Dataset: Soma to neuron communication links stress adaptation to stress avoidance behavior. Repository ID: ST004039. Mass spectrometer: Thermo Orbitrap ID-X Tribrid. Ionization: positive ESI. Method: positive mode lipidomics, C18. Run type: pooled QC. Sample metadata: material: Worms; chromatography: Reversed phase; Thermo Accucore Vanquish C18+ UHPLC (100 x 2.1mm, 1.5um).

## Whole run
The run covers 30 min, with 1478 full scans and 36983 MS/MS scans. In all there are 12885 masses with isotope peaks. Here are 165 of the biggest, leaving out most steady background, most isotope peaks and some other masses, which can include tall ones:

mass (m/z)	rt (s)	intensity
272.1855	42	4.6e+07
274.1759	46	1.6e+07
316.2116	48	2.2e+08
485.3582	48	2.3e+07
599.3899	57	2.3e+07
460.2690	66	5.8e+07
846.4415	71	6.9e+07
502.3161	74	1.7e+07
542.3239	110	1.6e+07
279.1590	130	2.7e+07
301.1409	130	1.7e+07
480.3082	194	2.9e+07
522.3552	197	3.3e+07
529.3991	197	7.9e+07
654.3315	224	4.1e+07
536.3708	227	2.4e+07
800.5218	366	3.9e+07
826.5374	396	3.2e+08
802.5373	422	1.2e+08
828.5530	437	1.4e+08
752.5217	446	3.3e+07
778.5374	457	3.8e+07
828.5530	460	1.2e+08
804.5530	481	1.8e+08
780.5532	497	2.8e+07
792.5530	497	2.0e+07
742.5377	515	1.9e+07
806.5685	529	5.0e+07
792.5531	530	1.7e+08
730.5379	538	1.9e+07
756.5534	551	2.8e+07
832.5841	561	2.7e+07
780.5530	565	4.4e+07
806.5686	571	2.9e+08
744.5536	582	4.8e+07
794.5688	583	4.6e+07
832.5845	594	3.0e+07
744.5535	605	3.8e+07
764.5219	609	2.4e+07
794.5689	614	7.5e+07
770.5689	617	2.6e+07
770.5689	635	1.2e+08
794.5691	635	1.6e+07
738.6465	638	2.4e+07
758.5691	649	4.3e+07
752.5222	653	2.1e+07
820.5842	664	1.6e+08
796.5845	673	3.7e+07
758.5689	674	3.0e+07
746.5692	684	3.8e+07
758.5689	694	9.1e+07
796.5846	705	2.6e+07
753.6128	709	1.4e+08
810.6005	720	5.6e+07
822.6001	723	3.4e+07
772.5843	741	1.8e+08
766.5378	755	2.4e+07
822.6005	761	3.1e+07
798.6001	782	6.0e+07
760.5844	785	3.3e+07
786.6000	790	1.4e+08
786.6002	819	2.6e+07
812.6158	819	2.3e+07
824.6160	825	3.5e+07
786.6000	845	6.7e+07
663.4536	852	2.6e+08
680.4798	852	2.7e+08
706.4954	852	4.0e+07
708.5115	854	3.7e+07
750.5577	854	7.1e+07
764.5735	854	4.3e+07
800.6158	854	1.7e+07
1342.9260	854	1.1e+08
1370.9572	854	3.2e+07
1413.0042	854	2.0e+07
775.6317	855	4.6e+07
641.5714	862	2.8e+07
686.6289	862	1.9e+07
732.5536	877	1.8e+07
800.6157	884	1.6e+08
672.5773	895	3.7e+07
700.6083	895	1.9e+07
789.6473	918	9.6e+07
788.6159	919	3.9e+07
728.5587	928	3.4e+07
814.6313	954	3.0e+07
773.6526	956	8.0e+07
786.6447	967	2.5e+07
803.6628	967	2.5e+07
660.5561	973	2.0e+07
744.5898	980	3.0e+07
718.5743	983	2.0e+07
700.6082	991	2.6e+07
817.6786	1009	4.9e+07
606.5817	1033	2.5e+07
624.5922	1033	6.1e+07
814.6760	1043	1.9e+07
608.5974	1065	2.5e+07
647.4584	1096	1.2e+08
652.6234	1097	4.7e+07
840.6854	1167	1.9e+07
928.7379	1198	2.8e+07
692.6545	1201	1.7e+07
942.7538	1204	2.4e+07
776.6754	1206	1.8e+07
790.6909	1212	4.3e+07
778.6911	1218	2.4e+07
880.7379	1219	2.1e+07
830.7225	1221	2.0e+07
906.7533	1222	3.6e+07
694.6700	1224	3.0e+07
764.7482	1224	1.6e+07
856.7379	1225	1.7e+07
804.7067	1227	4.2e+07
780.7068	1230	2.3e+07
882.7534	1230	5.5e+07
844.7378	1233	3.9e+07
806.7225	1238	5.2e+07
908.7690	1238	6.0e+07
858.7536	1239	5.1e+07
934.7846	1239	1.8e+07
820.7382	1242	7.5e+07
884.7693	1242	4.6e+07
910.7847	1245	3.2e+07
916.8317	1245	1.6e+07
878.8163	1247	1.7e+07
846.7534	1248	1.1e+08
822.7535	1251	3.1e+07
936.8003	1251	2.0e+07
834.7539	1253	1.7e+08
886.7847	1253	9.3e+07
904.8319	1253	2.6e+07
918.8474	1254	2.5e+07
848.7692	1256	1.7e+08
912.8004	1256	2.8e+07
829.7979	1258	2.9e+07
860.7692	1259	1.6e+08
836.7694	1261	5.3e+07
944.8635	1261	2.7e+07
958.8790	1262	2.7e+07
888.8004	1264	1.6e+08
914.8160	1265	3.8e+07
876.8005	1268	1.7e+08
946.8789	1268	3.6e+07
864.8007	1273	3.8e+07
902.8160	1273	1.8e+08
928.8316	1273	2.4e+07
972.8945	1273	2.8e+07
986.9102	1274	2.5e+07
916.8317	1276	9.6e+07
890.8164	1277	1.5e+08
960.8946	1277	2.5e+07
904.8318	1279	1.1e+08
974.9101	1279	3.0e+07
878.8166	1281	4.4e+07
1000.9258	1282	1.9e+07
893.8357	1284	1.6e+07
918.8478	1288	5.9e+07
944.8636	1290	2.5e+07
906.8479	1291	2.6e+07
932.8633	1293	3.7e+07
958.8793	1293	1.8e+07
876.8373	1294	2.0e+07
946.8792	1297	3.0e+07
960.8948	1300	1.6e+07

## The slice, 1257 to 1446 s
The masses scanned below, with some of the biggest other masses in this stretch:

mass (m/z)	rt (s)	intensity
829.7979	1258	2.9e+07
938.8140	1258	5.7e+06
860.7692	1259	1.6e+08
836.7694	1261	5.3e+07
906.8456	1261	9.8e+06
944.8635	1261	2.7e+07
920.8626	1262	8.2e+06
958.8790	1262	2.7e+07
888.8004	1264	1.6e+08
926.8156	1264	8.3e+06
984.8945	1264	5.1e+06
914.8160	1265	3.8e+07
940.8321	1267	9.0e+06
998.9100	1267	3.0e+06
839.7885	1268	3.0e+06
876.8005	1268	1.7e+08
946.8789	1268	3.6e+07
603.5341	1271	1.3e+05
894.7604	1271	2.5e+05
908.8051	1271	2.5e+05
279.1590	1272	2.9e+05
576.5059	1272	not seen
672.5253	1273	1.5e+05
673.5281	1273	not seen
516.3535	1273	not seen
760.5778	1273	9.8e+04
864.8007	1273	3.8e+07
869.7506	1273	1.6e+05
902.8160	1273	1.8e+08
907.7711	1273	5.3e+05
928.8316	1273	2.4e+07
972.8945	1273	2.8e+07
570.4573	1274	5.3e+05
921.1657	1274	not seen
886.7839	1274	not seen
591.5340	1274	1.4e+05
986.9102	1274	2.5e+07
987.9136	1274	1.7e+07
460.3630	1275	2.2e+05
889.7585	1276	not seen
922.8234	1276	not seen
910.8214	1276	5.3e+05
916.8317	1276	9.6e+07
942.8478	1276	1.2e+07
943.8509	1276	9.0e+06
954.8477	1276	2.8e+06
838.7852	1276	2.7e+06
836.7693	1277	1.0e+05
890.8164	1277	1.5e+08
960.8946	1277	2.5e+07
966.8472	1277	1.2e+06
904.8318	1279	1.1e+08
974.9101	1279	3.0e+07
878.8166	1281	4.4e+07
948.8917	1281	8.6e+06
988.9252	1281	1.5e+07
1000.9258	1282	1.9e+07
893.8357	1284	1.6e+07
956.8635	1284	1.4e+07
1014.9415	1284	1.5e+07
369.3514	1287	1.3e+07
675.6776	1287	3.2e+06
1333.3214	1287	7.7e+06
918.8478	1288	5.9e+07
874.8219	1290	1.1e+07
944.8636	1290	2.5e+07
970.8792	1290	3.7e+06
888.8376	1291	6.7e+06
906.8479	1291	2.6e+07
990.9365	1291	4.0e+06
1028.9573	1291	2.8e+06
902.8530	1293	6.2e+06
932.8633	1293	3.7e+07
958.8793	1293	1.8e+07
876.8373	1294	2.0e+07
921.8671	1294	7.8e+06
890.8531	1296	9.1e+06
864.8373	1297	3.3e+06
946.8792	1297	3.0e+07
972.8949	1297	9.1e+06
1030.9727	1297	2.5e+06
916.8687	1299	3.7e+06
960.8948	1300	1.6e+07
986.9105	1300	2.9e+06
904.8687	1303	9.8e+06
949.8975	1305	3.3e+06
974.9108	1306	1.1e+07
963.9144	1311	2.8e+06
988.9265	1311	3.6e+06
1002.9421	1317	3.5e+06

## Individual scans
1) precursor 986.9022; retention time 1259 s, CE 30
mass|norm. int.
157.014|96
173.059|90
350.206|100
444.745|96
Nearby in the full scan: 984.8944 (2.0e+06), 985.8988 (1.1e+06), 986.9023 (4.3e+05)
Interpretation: Best ion formula, uncertain: C63H118NO6+. The selected precursor is its M+2 isotope peak.

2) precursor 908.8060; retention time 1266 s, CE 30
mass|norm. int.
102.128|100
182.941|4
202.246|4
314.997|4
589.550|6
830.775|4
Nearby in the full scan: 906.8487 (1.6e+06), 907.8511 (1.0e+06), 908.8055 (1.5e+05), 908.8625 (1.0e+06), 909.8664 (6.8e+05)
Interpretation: The ion is C59H106NO5+. Another ion of the same compound would help confirm this. Confidence 0.94.
Peak assignments:
  m/z 102.128 C6H16N+

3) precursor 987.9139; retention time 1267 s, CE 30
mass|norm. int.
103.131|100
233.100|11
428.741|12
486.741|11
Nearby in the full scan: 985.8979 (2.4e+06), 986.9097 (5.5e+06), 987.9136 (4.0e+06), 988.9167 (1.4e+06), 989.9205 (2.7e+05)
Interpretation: Best ion formula, uncertain: C63H120NO6+. The selected precursor is its M+1 isotope peak.

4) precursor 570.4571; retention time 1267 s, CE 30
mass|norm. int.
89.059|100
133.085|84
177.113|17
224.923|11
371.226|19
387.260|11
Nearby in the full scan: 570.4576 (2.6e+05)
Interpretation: Ion C29H64NO9+, likely [M+NH4]+ of C29H60O9; structure open. Confidence 0.95. Likely class: Organooxygen compounds.
Peak assignments:
  m/z 371.226 C16H35O9+
  m/z 177.113 C8H17O4+
  m/z 133.085 C6H13O3+
  m/z 89.059 C4H9O2+
Possible structures for C29H60O9 [M+NH4]+ (probability):
  CCCCCCCCCCCC(C)OCCOCCOCCOCCOCCOCCOCCOCCO: 26%
  CCCCCCCCCCCCCOCCOCCOCCOCCOCCOCCOCCOCCO: 14%
  CCCCCCCCCCC(CC)OCCOCCOCCOCCOCCOCCOCCOCCO (in silico): 4%
  CCCCCCC(CCCCCC)OCCOCCOCCOCCOCCOCCOCCOCCO (in silico): 3%
  none of these: 53%

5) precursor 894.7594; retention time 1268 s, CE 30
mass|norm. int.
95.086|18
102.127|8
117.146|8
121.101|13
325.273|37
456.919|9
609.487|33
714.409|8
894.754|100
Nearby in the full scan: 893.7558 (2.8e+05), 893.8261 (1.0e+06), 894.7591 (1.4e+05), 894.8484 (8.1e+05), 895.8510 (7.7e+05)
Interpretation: Best ion formula, uncertain: C56H102NaO6+. The spectrum may be mixed.

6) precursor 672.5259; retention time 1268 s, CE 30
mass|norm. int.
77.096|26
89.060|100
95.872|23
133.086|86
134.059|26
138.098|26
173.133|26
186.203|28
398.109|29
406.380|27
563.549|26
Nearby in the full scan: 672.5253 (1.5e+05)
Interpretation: The ion is C34H74NO11+. Confidence 0.96. Likely class: Organooxygen compounds. This scan alone may not settle the call.
Peak assignments:
  m/z 173.133 C13H17+
  m/z 133.086 C6H13O3+
  m/z 89.060 C4H9O2+

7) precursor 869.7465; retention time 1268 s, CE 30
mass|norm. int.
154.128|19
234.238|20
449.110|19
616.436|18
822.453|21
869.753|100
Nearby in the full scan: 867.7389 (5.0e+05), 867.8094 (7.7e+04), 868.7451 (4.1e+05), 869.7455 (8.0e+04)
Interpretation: Best ion formula, uncertain: C54H100NaO6+. The selected precursor is its M+2 isotope peak.

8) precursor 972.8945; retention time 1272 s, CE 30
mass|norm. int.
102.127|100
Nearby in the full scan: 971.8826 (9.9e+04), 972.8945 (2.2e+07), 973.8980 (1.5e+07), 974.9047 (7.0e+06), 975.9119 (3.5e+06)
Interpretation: Best ion formula, uncertain: C62H118NO6+. Confidence 0.65.

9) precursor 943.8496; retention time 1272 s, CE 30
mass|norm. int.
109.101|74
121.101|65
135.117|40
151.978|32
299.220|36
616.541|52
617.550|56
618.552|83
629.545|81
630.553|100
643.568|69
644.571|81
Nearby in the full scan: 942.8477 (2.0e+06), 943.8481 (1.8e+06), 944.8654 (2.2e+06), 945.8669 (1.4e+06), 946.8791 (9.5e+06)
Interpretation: The ion is C60H112NO6+. The selected precursor is its M+1 isotope peak.

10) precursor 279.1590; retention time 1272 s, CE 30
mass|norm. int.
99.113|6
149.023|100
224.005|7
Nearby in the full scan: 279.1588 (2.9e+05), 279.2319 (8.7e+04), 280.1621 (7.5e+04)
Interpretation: The ion is C16H23O4+. Confidence 0.94. Likely class: Benzene and substituted derivatives.
Peak assignments:
  m/z 149.023 C8H5O3+
Possible structures for C16H22O4 [M+H]+ (probability):
  Diisobutyl phthalate, CC(C)COC(=O)c1ccccc1C(=O)OCC(C)C: 26%
  Dibutyl phthalate, CCCCOC(=O)c1ccccc1C(=O)OCCCC: 6%
  Octyl hydrogen phthalate, CCCCCCCCOC(=O)c1ccccc1C(=O)O: 5%
  none of these: 63%

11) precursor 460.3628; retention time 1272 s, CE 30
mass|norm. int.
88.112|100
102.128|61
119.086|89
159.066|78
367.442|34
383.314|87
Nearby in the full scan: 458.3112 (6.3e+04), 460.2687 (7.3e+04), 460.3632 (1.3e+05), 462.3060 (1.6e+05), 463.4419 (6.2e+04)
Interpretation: The ion is C25H50NO6+. Confidence 0.96.
Peak assignments:
  m/z 383.314 C23H43O4+
  m/z 159.066 C7H11O4+
  m/z 119.086 C9H11+

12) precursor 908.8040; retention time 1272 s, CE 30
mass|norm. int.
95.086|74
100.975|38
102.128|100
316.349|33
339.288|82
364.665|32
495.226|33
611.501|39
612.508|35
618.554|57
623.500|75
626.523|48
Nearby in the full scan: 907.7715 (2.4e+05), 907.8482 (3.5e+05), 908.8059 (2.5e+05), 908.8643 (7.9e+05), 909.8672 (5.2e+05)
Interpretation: Best ion formula, uncertain: C59H106NO5+. Another ion of the same compound would help confirm this. The spectrum may be mixed.

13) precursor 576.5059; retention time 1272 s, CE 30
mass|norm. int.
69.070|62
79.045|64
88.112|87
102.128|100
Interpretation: Best ion formula, uncertain: C37H67O4+. The selected precursor is its M+1 isotope peak.

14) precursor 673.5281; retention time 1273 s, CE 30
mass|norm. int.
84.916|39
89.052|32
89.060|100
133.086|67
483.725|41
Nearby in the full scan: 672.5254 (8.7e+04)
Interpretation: Ion C34H74NO11+, likely [M+NH4]+ of C34H70O11; structure open. The selected precursor is its M+1 isotope peak. Confidence 0.71.

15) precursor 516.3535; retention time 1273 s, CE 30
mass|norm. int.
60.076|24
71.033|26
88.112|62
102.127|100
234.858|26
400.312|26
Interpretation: Low-mass fragments fit 102.127 C6H16N+, 88.112 C5H14N+. Ranked ion formulas (unconfirmed): C27H50NO8+ 0.14. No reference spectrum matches.

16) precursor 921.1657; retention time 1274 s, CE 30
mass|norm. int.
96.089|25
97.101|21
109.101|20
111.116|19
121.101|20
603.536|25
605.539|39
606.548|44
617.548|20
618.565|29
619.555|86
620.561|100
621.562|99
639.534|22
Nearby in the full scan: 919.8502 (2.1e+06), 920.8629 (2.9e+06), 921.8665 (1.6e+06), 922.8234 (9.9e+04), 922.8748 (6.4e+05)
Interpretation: Low-mass fragments fit 121.101 C9H13+, 111.116 C8H15+, 109.101 C8H13+, 97.101 C7H13+. No formula scored well. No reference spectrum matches.

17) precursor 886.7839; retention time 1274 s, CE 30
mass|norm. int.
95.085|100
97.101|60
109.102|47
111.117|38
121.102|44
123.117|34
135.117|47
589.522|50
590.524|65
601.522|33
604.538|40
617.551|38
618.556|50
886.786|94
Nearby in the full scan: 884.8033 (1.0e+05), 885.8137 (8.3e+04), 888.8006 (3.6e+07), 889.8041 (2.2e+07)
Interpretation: The ion is C56H104NO6+. Confidence 0.96. Likely class: Glycerolipids.
Peak assignments:
  m/z 886.786 precursor
  m/z 618.556 C40H74O4+•
  m/z 590.524 C38H70O4+•
  m/z 135.117 C10H15+
  m/z 123.117 C9H15+
  m/z 121.102 C9H13+
  m/z 111.117 C8H15+
  m/z 109.102 C8H13+
  m/z 97.101 C7H13+
  m/z 95.085 C7H11+

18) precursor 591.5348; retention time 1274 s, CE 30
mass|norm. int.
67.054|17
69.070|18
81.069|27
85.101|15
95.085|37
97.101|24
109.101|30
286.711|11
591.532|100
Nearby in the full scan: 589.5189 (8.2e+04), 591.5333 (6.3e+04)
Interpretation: The ion is C38H71O4+. Confidence 0.95. Likely class: Glycerolipids.
Peak assignments:
  m/z 591.532 precursor
  m/z 109.101 C8H13+
  m/z 97.101 C7H13+
  m/z 95.085 C7H11+
  m/z 85.101 C6H13+
  m/z 81.069 C6H9+
  m/z 69.070 C5H9+
  m/z 67.054 C5H7+

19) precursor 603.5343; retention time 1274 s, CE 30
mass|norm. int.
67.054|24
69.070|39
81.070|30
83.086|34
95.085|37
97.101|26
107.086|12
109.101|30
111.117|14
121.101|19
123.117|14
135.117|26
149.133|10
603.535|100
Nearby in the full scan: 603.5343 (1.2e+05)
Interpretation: The ion is C39H71O4+. Confidence 1.00. Likely class: Glycerolipids.
Peak assignments:
  m/z 603.535 precursor
  m/z 149.133 C11H17+
  m/z 135.117 C10H15+
  m/z 123.117 C9H15+
  m/z 121.101 C9H13+
  m/z 111.117 C8H15+
  m/z 109.101 C8H13+
  m/z 107.086 C8H11+
  m/z 97.101 C7H13+
  m/z 95.085 C7H11+
  m/z 83.086 C6H11+
  m/z 81.070 C6H9+
  m/z 69.070 C5H9+
  m/z 67.054 C5H7+

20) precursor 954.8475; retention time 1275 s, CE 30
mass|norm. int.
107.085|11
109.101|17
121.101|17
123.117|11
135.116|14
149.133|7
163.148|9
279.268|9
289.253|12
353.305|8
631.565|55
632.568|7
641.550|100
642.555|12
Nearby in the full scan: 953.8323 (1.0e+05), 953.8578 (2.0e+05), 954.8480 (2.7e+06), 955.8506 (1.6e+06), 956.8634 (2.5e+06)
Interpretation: [M+NH4]+ of TG 58:5, C61H108O6 (rule-based lipid annotation).
Peak assignments:
  m/z 641.550 C42H73O4+
  m/z 631.565 C41H75O4+
  m/z 353.305 C22H41O3+
  m/z 289.253 C20H33O+
  m/z 279.268 C19H35O+
  m/z 163.148 C12H19+
  m/z 149.133 C11H17+
  m/z 135.116 C10H15+
  m/z 123.117 C9H15+
  m/z 121.101 C9H13+
  m/z 109.101 C8H13+
  m/z 107.085 C8H11+

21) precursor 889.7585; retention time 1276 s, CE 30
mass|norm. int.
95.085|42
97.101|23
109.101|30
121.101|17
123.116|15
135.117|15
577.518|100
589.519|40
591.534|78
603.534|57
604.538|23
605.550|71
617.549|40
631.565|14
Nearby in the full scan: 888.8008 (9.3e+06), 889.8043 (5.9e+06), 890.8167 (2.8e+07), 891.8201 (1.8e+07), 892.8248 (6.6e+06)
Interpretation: Best ion formula, uncertain: C57H102NaO5+.
Peak assignments:
  m/z 631.565 C41H75O4+
  m/z 617.549 C40H73O4+
  m/z 605.550 C39H73O4+
  m/z 603.534 C39H71O4+
  m/z 591.534 C38H71O4+
  m/z 589.519 C38H69O4+
  m/z 577.518 C37H69O4+
  m/z 135.117 C10H15+
  m/z 123.116 C9H15+
  m/z 121.101 C9H13+
  m/z 109.101 C8H13+
  m/z 97.101 C7H13+
  m/z 95.085 C7H11+

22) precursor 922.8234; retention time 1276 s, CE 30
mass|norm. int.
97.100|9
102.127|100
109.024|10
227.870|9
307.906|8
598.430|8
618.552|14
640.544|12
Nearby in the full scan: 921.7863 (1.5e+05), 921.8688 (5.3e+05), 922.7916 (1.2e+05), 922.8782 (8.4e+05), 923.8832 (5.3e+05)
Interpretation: Best ion formula, uncertain: C60H108NO5+. Another ion of the same compound would help confirm this. Confidence 0.67.
Peak assignments:
  m/z 102.127 C6H16N+
  m/z 97.100 C7H13+

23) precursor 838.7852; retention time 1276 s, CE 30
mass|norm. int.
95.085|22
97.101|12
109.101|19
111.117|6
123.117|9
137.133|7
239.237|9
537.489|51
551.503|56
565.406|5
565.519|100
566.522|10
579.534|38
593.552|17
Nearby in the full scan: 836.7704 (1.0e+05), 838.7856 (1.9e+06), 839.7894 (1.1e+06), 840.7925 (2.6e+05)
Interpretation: Lipid: TG 49:0 (C52H100O6, [M+NH4]+).
Peak assignments:
  m/z 579.534 C37H71O4+
  m/z 565.519 C36H69O4+
  m/z 551.503 C35H67O4+
  m/z 239.237 C16H31O+
  m/z 137.133 C10H17+
  m/z 123.117 C9H15+
  m/z 111.117 C8H15+
  m/z 109.101 C8H13+
  m/z 97.101 C7H13+
  m/z 95.085 C7H11+

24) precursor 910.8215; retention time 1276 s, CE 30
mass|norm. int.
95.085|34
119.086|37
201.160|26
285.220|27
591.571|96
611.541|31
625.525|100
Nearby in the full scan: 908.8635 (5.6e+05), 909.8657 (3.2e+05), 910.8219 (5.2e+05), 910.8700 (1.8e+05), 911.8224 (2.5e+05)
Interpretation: Best ion formula, uncertain: C59H108NO5+. Another ion of the same compound would help confirm this. Confidence 0.55.
Peak assignments:
  m/z 591.571 C39H75O3+
  m/z 285.220 C20H29O+
  m/z 119.086 C9H11+
  m/z 95.085 C7H11+

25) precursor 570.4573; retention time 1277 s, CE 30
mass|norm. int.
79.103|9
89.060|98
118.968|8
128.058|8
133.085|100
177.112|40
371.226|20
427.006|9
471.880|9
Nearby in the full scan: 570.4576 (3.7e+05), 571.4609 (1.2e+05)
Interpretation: Ion C29H64NO9+, likely [M+NH4]+ of C29H60O9; structure open. Confidence 0.94. Likely class: Organooxygen compounds.
Peak assignments:
  m/z 177.112 C8H17O4+
  m/z 133.085 C6H13O3+
  m/z 89.060 C4H9O2+
Possible structures for C29H60O9 [M+NH4]+ (probability):
  CCCCCCCCCCCC(C)OCCOCCOCCOCCOCCOCCOCCOCCO: 26%
  CCCCCCCCCCCCCOCCOCCOCCOCCOCCOCCOCCOCCO: 14%
  CCCCCCCCCCC(CC)OCCOCCOCCOCCOCCOCCOCCOCCO (in silico): 4%
  CCCCCCC(CCCCCC)OCCOCCOCCOCCOCCOCCOCCOCCO (in silico): 3%
  none of these: 53%

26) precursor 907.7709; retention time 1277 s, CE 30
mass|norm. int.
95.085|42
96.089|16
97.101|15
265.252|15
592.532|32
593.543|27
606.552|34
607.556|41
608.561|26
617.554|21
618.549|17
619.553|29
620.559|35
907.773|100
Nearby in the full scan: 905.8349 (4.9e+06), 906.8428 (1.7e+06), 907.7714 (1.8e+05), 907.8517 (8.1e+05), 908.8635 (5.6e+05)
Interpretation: The ion is C57H104NaO6+. This scan alone may not settle the call. The spectrum may be mixed.

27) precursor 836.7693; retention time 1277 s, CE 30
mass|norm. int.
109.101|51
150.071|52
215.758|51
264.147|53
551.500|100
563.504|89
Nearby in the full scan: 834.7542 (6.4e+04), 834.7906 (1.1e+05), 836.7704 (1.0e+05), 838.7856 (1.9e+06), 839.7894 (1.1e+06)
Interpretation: Lipid: TG 49:1 (C52H98O6, [M+NH4]+).
Peak assignments:
  m/z 109.101 C8H13+

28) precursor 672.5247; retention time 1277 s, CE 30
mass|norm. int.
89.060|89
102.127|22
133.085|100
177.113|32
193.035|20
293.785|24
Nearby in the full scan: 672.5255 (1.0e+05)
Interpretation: The ion is C34H74NO11+. Confidence 0.99. Likely class: Organooxygen compounds.
Peak assignments:
  m/z 133.085 C6H13O3+
  m/z 89.060 C4H9O2+

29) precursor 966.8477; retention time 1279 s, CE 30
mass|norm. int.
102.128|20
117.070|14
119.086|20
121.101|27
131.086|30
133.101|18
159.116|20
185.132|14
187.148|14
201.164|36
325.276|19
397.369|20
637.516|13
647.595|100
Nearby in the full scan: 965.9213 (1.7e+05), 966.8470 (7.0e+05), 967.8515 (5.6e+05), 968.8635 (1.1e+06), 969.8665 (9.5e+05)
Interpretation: The ion is C62H112NO6+. Confidence 1.00. Likely class: Glycerolipids.
Peak assignments:
  m/z 647.595 C42H79O4+
  m/z 397.369 C28H47N+•
  m/z 325.276 C23H35N+•
  m/z 201.164 C15H21+
  m/z 187.148 C14H19+
  m/z 185.132 C14H17+
  m/z 133.101 C10H13+
  m/z 131.086 C10H11+
  m/z 121.101 C9H13+
  m/z 119.086 C9H11+
  m/z 117.070 C9H9+

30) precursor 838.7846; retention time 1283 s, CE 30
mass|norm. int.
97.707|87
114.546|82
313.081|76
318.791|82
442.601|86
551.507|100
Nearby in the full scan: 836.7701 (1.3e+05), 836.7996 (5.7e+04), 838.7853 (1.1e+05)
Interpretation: Best ion formula, uncertain: C52H104NO6+. Some main peaks are unassigned, so the spectrum may be mixed.

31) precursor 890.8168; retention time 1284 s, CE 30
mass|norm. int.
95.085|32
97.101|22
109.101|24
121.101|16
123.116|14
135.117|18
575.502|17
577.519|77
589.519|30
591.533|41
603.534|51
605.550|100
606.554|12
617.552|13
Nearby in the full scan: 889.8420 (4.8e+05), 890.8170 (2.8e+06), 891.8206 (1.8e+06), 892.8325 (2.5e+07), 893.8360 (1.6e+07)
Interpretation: triacylglycerol; TG 53:2; C56H104O6; [M+NH4]+.
Peak assignments:
  m/z 605.550 C39H73O4+
  m/z 603.534 C39H71O4+
  m/z 591.533 C38H71O4+
  m/z 589.519 C38H69O4+
  m/z 577.519 C37H69O4+
  m/z 575.502 C37H67O4+
  m/z 135.117 C10H15+
  m/z 123.116 C9H15+
  m/z 121.101 C9H13+
  m/z 109.101 C8H13+
  m/z 97.101 C7H13+
  m/z 95.085 C7H11+

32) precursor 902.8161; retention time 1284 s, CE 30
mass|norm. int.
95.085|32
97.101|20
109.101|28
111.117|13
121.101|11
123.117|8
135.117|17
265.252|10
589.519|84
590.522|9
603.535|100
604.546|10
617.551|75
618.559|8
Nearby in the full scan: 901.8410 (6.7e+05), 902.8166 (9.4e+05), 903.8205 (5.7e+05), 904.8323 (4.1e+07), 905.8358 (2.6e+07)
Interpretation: triacylglycerol; TG 54:3; C57H104O6; [M+NH4]+.
Peak assignments:
  m/z 617.551 C40H73O4+
  m/z 603.535 C39H71O4+
  m/z 589.519 C38H69O4+
  m/z 265.252 C18H33O+
  m/z 135.117 C10H15+
  m/z 123.117 C9H15+
  m/z 121.101 C9H13+
  m/z 111.117 C8H15+
  m/z 109.101 C8H13+
  m/z 97.101 C7H13+
  m/z 95.085 C7H11+

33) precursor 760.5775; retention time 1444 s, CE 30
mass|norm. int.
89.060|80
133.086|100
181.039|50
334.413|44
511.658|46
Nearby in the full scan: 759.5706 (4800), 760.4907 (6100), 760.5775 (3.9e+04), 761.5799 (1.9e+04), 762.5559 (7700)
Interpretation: Best ion formula, uncertain: C38H82NO13+. Confidence 0.62.
Peak assignments:
  m/z 133.086 C6H13O3+
  m/z 89.060 C4H9O2+
Possible structures for C38H78O13 [M+NH4]+ (probability):
  CCCCCCCCCCCCCCOCCOCCOCCOCCOCCOCCOCCOCCOCCOCCOCCOCCO: 18%
  CCCCCCCCOCCOCCOCCOCCOCCOCCOCCOCCOCCOCCOCCOCCOCCCCCC: 3%
  CCCCCCCOCCOCCOCCOCCOCCOCCOCCOCCOCCOCCOCCOCCOCCCCCCC: 3%
  none of these: 76%

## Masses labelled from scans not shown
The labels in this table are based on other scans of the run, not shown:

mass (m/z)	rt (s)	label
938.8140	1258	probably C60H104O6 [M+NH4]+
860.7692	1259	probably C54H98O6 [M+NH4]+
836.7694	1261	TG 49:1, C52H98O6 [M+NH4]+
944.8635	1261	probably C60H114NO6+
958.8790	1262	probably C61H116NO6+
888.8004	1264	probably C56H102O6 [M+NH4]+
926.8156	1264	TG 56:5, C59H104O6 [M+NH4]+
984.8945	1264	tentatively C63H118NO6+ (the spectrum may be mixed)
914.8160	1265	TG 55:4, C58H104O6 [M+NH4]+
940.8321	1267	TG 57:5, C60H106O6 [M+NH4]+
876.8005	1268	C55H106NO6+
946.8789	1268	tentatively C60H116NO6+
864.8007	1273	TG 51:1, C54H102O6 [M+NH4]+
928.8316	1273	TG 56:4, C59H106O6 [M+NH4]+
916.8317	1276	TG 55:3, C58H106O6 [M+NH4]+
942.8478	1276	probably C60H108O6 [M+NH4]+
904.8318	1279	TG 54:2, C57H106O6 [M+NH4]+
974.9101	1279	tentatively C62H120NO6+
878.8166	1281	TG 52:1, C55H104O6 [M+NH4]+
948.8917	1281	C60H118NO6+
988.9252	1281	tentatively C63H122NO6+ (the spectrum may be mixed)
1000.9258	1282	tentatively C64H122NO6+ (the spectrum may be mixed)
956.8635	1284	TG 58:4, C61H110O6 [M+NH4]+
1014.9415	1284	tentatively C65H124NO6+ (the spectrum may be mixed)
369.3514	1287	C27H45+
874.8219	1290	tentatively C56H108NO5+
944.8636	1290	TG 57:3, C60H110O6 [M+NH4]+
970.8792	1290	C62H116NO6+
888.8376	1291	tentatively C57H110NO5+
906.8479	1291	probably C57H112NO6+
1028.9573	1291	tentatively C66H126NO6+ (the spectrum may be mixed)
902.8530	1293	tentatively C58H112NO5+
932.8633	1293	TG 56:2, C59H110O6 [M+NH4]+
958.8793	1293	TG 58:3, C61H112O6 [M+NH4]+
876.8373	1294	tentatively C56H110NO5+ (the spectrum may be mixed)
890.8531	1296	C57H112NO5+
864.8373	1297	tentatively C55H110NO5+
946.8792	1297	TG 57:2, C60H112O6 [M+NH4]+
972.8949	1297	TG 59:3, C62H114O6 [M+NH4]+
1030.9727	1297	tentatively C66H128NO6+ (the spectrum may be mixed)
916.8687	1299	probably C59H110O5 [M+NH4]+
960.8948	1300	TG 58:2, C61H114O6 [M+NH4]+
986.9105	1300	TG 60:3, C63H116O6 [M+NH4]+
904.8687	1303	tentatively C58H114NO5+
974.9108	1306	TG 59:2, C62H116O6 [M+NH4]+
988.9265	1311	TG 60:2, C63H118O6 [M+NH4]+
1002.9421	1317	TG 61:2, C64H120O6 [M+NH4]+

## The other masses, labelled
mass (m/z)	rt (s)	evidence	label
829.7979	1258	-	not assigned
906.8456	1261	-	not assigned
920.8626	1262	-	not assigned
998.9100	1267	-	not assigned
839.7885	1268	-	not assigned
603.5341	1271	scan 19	C39H71O4+
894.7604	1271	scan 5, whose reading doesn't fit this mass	not assigned
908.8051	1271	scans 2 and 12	probably C59H106NO5+
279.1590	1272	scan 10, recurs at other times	C16H23O4+ (perhaps background, or a peak's tail)
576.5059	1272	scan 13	perhaps an isotope peak of C37H67O4+ (not in the survey scan, so doubtful)
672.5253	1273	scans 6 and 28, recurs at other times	probably C34H74NO11+ (perhaps background, or a peak's tail)
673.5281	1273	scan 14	perhaps an isotope peak of C34H74NO11+ (not in the survey scan, so doubtful)
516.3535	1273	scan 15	not assigned
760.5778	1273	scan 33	tentatively C38H82NO13+
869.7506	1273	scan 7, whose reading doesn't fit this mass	not assigned
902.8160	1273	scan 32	TG 54:3, C57H104O6 [M+NH4]+
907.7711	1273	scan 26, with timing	probably [M+Na]+ of the molecule that gives 902.8160 (TG 54:3)
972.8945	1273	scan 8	tentatively C62H118NO6+
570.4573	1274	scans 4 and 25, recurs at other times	probably C29H60O9 [M+NH4]+ (perhaps background, or a peak's tail)
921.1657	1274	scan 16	not assigned
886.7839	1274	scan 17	C56H104NO6+ (not in the survey scan, so doubtful)
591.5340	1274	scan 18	C38H71O4+
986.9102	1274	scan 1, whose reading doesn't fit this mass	not assigned
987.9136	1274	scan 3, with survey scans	probably an isotope peak of 986.9102
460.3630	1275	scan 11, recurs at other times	C25H50NO6+ (perhaps background, or a peak's tail)
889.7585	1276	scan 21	tentatively C57H102NaO5+ (not in the survey scan, so doubtful)
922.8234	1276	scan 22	tentatively C60H108NO5+ (not in the survey scan, so doubtful)
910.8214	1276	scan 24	tentatively C59H108NO5+
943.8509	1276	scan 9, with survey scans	probably an isotope peak of 942.8478
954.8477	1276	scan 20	TG 58:5, C61H108O6 [M+NH4]+
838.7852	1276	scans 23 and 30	TG 49:0, C52H100O6 [M+NH4]+
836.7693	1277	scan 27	TG 49:1, C52H98O6 [M+NH4]+
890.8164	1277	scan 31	TG 53:2, C56H104O6 [M+NH4]+
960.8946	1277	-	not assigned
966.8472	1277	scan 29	C62H112NO6+
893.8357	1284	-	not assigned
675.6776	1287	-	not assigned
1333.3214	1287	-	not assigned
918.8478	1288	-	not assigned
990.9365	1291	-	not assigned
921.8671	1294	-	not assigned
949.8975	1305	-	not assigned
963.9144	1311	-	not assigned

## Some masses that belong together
- At 1273 s, 2 masses probably come from one molecule, TG 54:3 (C57H104O6): 902.8160 [M+NH4]+ and 907.7711 [M+Na]+.